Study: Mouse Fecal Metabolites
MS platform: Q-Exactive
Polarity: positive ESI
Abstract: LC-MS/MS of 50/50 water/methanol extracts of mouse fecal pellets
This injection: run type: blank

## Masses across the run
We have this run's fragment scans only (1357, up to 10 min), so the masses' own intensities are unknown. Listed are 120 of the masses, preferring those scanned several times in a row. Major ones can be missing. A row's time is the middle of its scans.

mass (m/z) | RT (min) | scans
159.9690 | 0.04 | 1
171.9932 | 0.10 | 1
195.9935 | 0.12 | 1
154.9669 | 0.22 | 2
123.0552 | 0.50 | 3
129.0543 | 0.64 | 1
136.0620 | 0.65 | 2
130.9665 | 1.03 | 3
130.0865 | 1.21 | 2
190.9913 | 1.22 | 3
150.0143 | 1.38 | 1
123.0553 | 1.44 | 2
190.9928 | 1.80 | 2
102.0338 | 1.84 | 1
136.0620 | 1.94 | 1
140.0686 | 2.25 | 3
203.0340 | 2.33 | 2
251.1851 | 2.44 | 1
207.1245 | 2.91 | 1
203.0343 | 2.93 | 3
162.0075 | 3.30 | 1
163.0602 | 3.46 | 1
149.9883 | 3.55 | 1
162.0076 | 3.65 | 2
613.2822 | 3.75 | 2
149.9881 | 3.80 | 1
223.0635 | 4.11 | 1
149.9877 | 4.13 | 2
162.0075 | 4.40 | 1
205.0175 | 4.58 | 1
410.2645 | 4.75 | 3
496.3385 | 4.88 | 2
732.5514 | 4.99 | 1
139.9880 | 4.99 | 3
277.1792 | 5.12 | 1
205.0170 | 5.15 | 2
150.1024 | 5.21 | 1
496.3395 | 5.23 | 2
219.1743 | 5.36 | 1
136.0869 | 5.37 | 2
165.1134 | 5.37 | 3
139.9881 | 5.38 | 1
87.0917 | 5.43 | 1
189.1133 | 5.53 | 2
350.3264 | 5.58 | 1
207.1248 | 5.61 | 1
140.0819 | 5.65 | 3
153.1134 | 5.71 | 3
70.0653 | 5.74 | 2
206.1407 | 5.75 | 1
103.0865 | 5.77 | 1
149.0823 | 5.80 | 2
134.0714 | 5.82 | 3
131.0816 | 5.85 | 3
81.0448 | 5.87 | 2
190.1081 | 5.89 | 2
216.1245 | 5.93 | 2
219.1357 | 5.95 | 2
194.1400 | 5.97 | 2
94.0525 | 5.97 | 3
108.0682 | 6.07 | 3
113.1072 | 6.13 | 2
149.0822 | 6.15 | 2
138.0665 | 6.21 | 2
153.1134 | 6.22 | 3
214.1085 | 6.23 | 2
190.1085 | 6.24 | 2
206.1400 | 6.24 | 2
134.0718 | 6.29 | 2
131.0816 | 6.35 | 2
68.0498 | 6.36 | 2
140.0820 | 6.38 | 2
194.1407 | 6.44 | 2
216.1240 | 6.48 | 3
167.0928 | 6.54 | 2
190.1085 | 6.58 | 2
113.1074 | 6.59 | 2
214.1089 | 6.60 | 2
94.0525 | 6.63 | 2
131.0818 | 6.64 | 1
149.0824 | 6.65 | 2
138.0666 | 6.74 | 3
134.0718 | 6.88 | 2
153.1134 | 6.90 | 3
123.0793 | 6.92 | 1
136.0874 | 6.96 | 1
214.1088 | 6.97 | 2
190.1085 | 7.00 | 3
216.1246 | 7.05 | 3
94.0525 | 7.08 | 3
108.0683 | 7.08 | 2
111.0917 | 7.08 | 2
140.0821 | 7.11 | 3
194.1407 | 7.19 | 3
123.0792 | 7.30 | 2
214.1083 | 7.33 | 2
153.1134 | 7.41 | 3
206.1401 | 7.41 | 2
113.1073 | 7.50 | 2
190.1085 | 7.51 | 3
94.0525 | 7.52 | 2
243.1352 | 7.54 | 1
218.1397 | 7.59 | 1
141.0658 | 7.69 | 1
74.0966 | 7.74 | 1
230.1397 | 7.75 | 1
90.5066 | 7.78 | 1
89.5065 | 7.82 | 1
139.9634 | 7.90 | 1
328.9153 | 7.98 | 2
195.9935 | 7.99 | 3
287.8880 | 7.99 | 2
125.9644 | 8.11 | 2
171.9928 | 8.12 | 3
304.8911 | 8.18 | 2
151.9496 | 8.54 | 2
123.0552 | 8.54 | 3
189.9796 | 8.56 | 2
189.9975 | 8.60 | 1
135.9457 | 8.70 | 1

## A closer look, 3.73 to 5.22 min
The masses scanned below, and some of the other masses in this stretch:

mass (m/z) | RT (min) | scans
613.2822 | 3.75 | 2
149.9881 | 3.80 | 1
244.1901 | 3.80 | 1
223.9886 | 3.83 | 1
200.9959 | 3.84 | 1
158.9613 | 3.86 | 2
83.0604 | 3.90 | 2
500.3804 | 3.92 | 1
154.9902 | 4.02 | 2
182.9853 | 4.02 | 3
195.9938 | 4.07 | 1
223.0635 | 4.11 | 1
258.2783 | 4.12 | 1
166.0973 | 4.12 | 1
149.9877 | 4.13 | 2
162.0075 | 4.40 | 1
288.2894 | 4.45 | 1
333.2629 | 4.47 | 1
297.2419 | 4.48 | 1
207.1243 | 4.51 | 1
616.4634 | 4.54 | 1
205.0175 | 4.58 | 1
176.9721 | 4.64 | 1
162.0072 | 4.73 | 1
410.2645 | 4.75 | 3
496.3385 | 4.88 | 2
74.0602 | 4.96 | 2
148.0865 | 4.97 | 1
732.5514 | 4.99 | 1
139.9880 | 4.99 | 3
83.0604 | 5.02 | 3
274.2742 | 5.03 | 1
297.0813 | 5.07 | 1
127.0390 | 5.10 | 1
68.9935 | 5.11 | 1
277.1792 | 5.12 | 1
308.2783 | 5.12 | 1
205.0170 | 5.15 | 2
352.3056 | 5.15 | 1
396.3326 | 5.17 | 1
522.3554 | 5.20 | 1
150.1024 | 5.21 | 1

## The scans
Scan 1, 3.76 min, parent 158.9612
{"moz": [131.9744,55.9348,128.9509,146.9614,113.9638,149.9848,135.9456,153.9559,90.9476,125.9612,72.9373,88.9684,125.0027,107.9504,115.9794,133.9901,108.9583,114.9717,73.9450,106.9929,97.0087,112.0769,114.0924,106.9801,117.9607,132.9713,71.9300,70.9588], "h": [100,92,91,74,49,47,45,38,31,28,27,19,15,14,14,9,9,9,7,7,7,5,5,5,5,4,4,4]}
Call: Likely inorganic or metal-containing ion.

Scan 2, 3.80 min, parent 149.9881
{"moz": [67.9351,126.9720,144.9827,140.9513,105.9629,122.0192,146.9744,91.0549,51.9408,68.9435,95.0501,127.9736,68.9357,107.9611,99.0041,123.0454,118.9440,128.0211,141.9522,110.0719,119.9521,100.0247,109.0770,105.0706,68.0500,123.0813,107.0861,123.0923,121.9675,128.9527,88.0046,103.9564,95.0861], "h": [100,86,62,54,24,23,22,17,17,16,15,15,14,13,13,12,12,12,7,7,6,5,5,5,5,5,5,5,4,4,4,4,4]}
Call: Likely inorganic or metal-containing ion.

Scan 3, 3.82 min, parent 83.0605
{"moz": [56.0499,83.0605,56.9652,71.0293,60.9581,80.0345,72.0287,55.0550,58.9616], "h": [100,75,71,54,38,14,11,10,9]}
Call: Composition C4H7N2+; not identified further. A better scan would help confirm this. Much of the strong signal is not assigned to this ion.

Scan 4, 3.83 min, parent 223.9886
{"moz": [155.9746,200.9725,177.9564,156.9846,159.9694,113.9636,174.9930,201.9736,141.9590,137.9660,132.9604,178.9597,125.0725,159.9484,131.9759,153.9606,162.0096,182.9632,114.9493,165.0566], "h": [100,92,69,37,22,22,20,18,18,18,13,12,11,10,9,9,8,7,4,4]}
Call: Likely inorganic or metal-containing ion.

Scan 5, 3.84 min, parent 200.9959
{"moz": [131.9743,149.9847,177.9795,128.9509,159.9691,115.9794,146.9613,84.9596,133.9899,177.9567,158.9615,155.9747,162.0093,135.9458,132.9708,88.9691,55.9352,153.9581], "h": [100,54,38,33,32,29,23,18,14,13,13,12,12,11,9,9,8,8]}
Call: Likely inorganic or metal-containing ion.

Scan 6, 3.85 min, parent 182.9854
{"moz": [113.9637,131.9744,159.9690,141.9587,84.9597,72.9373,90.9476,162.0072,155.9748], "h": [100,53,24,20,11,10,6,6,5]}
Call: Likely inorganic or metal-containing ion.

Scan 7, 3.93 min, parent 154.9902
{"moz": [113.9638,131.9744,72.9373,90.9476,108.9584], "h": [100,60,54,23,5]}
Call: Likely inorganic or metal-containing ion.

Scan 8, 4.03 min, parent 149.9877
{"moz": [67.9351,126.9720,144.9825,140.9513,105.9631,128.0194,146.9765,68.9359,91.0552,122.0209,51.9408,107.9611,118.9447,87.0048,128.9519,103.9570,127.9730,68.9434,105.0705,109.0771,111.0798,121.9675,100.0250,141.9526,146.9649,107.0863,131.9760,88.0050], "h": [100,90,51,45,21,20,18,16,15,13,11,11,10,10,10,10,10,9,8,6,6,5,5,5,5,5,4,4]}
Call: Likely inorganic or metal-containing ion.

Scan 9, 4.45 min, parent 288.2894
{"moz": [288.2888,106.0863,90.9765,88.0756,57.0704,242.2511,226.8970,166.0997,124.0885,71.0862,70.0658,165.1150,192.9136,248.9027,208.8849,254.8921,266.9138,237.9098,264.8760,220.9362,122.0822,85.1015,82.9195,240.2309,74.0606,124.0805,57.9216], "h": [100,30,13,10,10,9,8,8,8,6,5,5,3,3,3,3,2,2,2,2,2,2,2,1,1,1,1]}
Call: Ion formula probably C17H38NO2+.
Possible structures for C17H34O2 [M+NH4]+ (probability):
  Methyl hexadecanoate, CCCCCCCCCCCCCCCC(=O)OC, p=0.25
  FA 17:0, CCCCCCCCCCCCCCCCC(=O)O, p=0.08
  other, p=0.67
Fragment ions:
  m/z 288.2888 C17H38NO2+ (precursor)
  m/z 240.2309 C15H30NO+
  m/z 106.0863 C4H12NO2+
  m/z 88.0756 C4H10NO+
  m/z 85.1015 C6H13+
  m/z 74.0606 C3H8NO+
  m/z 71.0862 C5H11+
  m/z 70.0658 C4H8N+
  m/z 57.0704 C4H9+

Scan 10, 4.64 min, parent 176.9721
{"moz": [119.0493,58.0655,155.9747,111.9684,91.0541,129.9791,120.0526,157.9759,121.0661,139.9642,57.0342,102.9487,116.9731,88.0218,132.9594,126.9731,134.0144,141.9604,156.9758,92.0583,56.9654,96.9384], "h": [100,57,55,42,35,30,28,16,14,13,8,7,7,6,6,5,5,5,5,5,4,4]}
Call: Formula: undetermined. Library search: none.

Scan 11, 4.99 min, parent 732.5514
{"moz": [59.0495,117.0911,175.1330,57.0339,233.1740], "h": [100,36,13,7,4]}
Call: [M+NH4]+ of C36H74O13, probably PPG (12), CC(O)COC(C)COC(C)COC(C)COC(C)COC(C)COC(C)COC(C)COC(C)COC(C)COC(C)COC(C)CO. Class: Organooxygen compounds. A better scan would help confirm this.
Possible structures for C36H74O13 [M+NH4]+ (probability):
  PPG (12), CC(O)COC(C)COC(C)COC(C)COC(C)COC(C)COC(C)COC(C)COC(C)COC(C)COC(C)COC(C)CO, p=0.82
  other, p=0.18
Fragment ions:
  m/z 233.1740 C12H25O4+
  m/z 175.1330 C9H19O3+
  m/z 117.0911 C6H13O2+
  m/z 59.0495 C3H7O+
  m/z 57.0339 C3H5O+

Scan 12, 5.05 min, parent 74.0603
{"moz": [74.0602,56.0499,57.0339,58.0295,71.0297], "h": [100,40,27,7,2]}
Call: C3H8NO+; most likely C3H7NO as [M+H]+. No structure assigned.
Possible structures for C3H7NO [M+H]+ (probability):
  Aminoacetone, CC(=O)CN, p=0.42
  Acetone oxime, CC(C)=NO, p=0.06
  N-Methylacetamide, CNC(C)=O, p=0.03
  3-Aminopropanal, NCCC=O, p=0.03
  other, p=0.46
Fragment ions:
  m/z 74.0602 C3H8NO+ (precursor)
  m/z 58.0295 C2H4NO+ loss of CH4
  m/z 57.0339 C3H5O+ loss of NH3
  m/z 56.0499 C3H6N+ loss of H2O

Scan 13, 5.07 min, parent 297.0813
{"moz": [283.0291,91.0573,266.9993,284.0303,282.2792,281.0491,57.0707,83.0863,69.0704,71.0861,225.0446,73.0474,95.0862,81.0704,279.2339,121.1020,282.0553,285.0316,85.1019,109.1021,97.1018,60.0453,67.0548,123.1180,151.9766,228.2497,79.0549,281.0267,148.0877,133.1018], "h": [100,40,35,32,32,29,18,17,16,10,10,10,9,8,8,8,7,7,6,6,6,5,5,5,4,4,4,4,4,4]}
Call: Likely metal adduct ion. A better scan would help confirm this.

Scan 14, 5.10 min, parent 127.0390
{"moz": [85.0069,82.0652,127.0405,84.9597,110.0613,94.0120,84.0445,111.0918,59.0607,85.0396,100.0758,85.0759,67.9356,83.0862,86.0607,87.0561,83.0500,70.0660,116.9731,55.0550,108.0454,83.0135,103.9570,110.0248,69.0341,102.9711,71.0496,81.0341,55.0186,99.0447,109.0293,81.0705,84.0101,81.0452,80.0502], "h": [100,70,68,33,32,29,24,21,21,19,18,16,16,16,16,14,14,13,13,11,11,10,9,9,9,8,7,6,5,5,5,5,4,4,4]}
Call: Mass differences fit CO2 to 83.0500. By mass alone: 85.0396 C3H5N2O+, 83.0135 C4H3O2+, 55.0550 C4H7+, 55.0186 C3H3O+. Formula: undetermined. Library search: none.

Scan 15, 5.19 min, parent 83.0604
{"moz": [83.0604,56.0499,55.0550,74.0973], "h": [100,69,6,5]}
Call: C4H7N2+; most likely C4H6N2 as [M+H]+. No structure assigned. A better scan would help confirm this.
Possible structures for C4H6N2 [M+H]+ (probability):
  Fomepizole, Cc1cn[nH]c1, p=0.34
  4-methylimidazole, Cc1cnc[nH]1, p=0.06
  other, p=0.60
Fragment ions:
  m/z 83.0604 C4H7N2+ (precursor)
  m/z 56.0499 C3H6N+ loss of HCN

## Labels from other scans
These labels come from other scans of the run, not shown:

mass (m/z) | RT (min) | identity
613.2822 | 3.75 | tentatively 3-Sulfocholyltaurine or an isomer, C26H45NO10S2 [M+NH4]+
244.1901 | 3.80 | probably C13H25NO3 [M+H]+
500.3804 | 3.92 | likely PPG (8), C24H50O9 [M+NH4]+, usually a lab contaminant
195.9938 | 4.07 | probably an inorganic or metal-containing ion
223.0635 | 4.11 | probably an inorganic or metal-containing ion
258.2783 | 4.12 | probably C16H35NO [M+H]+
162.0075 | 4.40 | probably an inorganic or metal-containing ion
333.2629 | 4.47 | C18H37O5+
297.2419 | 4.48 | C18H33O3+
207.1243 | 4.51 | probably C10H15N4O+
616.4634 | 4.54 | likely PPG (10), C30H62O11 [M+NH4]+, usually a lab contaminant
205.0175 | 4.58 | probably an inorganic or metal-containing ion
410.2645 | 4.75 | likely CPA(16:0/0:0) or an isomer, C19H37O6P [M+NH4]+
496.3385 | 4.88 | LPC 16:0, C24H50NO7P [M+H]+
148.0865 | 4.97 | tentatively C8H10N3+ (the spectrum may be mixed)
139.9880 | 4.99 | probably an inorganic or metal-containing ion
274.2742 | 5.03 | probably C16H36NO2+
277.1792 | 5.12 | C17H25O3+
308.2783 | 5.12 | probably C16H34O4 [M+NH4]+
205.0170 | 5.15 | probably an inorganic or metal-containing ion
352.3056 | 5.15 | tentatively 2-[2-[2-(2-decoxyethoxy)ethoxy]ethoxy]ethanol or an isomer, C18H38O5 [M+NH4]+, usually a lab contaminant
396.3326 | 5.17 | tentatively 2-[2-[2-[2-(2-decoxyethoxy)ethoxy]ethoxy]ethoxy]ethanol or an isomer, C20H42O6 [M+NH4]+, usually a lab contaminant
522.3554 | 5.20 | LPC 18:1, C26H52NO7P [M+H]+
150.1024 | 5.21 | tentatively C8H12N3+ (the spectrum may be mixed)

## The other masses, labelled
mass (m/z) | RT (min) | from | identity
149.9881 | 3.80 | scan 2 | probably an inorganic or metal-containing ion
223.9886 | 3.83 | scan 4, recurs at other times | probably an inorganic or metal-containing ion (perhaps background, or a peak's tail)
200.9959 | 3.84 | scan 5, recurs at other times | probably an inorganic or metal-containing ion (perhaps background, or a peak's tail)
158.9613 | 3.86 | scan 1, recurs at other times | probably an inorganic or metal-containing ion (perhaps background, or a peak's tail)
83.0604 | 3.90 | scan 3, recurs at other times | probably C4H7N2+ (the spectrum may be mixed) (perhaps background, or a peak's tail)
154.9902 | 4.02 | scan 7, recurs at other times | probably an inorganic or metal-containing ion (perhaps background, or a peak's tail)
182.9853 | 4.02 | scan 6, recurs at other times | probably an inorganic or metal-containing ion (perhaps background, or a peak's tail)
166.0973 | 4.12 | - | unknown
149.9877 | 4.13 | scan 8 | probably an inorganic or metal-containing ion
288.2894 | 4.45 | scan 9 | tentatively C17H38NO2+
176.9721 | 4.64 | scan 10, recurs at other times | unknown (perhaps background, or a peak's tail)
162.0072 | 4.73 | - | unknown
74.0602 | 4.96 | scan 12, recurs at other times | probably C3H7NO [M+H]+ (perhaps background, or a peak's tail)
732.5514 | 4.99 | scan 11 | likely PPG (12), C36H74O13 [M+NH4]+, usually a lab contaminant
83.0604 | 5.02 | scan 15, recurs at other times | probably C4H6N2 [M+H]+ (perhaps background, or a peak's tail)
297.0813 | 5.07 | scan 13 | probably a metal adduct ion
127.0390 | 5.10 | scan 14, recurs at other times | unknown (perhaps background, or a peak's tail)
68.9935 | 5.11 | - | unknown